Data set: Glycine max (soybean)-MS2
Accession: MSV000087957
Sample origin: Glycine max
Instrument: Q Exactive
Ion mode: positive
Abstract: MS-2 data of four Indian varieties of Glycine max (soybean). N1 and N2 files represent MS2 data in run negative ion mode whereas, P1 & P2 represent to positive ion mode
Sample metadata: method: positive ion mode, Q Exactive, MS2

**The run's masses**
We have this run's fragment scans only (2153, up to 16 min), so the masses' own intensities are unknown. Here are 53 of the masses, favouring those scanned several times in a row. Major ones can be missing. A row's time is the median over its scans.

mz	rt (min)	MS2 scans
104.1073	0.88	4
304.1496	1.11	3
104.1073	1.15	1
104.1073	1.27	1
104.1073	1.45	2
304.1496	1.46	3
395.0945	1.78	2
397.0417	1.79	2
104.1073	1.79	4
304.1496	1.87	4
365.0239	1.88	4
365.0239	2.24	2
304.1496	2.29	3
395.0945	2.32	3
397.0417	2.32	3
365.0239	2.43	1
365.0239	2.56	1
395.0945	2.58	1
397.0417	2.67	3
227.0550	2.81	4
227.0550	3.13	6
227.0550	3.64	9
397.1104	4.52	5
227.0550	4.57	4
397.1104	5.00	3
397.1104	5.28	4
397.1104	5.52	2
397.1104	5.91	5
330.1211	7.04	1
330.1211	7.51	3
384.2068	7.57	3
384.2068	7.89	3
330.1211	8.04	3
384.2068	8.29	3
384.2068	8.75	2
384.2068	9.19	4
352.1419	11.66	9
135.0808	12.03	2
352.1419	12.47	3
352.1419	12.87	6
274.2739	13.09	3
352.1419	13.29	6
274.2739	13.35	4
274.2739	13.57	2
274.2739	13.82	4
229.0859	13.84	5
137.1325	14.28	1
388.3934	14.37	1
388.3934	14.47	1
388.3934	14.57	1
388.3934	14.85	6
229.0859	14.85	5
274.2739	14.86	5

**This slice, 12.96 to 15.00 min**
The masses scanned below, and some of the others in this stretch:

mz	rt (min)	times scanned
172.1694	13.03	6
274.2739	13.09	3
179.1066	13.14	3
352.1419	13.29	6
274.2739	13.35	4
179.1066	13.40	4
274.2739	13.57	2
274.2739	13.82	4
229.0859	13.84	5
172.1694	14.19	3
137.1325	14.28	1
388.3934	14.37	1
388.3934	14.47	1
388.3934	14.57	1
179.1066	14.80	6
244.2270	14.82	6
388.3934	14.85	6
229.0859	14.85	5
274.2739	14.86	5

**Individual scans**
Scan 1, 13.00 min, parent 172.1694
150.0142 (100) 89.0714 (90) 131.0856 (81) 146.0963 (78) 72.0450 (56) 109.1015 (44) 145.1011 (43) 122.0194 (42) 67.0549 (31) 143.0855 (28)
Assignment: C10H22NO+; most likely C10H21NO as [M+H]+. No structure assigned. Much of the strong signal is not assigned to this ion.

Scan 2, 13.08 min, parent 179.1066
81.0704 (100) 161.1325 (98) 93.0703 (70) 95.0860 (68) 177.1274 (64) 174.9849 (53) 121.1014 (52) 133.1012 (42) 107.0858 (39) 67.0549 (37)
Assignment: The ion is C11H15O2+.
Annotated peaks:
67.0549: C5H7+
81.0704: C6H9+ (C5H6O2 lost)
93.0703: C7H9+ (C4H6O2 lost)
95.0860: C7H11+ (C4H4O2 lost)
107.0858: C8H11+ (C3H4O2 lost)
121.1014: C9H13+ (C2H2O2 lost)
133.1012: C10H13+ (CH2O2 lost)

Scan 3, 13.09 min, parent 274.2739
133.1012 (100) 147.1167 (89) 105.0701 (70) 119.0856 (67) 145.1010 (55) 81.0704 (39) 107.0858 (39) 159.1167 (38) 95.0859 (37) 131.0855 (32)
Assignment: C16H36NO2+; most likely C16H32O2 as [M+NH4]+. No structure assigned.

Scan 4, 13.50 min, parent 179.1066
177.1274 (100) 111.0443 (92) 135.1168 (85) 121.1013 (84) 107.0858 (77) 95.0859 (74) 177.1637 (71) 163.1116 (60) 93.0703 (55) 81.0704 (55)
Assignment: The ion is C11H15O2+.
Annotated peaks:
81.0704: C6H9+ (C5H6O2 lost)
93.0703: C7H9+ (C4H6O2 lost)
95.0859: C7H11+ (C4H4O2 lost)
107.0858: C8H11+ (C3H4O2 lost)
111.0443: C6H7O2+ (C5H8 lost)
121.1013: C9H13+ (C2H2O2 lost)
135.1168: C10H15+ (CO2 lost)

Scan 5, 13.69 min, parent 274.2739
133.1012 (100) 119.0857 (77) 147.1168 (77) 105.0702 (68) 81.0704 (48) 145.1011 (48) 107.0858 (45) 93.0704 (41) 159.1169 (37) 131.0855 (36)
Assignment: The ion is C16H36NO2+.

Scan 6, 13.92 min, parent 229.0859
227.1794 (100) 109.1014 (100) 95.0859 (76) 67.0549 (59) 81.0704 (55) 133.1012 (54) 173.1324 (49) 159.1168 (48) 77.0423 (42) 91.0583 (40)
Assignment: Tentative composition C14H13O3+. This spectrum alone may not be enough to confirm it.

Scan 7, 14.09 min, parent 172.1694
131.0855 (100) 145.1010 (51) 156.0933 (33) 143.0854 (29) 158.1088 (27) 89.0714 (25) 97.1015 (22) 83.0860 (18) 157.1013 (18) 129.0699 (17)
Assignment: C10H22NO+; most likely C10H21NO as [M+H]+. No structure assigned. Much of the strong signal is not assigned to this ion.

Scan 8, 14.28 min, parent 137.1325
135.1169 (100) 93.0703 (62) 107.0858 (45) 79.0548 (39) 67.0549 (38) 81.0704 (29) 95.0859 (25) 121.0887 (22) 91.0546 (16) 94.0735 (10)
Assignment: The ion is C10H17+.
Annotated peaks:
67.0549: C5H7+ (C5H10 lost)
79.0548: C6H7+ (C4H10 lost)
81.0704: C6H9+ (C4H8 lost)
93.0703: C7H9+ (C3H8 lost)
95.0859: C7H11+ (C3H6 lost)
107.0858: C8H11+ (C2H6 lost)

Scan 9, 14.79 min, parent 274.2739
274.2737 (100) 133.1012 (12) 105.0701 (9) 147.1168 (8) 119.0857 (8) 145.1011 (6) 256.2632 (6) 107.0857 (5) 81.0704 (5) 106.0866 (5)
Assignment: The ion is C16H36NO2+.

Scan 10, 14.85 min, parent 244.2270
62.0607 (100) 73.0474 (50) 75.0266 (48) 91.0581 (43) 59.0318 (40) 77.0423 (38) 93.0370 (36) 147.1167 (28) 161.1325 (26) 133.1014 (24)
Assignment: C14H30NO2+; most likely C14H29NO2 as [M+H]+. No structure assigned.

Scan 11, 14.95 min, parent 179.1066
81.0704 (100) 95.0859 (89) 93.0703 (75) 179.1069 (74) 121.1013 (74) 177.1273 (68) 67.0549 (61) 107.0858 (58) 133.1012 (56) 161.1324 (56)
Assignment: The ion is C11H15O2+.
Annotated peaks:
67.0549: C5H7+
81.0704: C6H9+ (C5H6O2 lost)
93.0703: C7H9+ (C4H6O2 lost)
95.0859: C7H11+ (C4H4O2 lost)
107.0858: C8H11+ (C3H4O2 lost)
121.1013: C9H13+ (C2H2O2 lost)
133.1012: C10H13+ (CH2O2 lost)
179.1069: C11H15O2+ precursor

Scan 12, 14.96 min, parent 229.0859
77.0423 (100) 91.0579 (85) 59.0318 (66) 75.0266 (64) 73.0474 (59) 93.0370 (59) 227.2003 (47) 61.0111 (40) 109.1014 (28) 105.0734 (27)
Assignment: C14H13O3+; most likely C14H12O3 as [M+H]+. No structure assigned. Much of the strong signal is not assigned to this ion.

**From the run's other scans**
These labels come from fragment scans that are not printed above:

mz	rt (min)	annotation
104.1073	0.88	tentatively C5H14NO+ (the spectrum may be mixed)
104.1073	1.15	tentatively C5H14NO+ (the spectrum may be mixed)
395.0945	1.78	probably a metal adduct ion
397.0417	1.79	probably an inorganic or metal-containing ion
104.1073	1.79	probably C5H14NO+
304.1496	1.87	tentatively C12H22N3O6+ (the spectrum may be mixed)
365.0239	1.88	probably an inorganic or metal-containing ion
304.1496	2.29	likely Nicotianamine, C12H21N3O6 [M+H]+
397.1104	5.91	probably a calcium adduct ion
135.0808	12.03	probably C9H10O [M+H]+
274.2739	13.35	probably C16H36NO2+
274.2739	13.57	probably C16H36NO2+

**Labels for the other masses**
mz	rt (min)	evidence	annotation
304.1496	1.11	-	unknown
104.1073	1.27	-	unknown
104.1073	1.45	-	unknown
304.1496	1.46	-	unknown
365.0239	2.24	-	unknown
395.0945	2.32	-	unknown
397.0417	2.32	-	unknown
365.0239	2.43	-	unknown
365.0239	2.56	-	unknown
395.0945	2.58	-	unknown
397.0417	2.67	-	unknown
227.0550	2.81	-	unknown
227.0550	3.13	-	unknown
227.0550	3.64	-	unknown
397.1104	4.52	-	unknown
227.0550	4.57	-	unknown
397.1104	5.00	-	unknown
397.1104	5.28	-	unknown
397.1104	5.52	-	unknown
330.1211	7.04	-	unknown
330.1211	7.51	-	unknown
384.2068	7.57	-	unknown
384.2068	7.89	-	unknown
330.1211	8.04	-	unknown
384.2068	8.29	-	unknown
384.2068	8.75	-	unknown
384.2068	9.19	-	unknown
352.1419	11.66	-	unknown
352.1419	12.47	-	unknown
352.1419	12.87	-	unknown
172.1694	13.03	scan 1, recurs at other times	probably C10H21NO [M+H]+ (the spectrum may be mixed) (perhaps background, or a peak's tail)
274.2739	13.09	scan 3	probably C16H32O2 [M+NH4]+
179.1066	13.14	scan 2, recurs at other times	C11H15O2+ (perhaps background, or a peak's tail)
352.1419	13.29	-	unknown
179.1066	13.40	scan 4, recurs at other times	C11H15O2+ (perhaps background, or a peak's tail)
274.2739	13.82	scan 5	probably C16H36NO2+
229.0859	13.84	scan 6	tentatively C14H13O3+
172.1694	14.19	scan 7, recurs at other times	probably C10H21NO [M+H]+ (the spectrum may be mixed) (perhaps background, or a peak's tail)
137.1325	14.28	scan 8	C10H17+
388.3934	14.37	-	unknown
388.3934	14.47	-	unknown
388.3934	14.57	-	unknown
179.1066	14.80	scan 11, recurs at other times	C11H15O2+ (perhaps background, or a peak's tail)
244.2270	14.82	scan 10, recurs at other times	probably C14H29NO2 [M+H]+ (perhaps background, or a peak's tail)
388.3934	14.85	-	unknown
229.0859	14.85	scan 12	probably C14H12O3 [M+H]+ (the spectrum may be mixed)
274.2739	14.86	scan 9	probably C16H36NO2+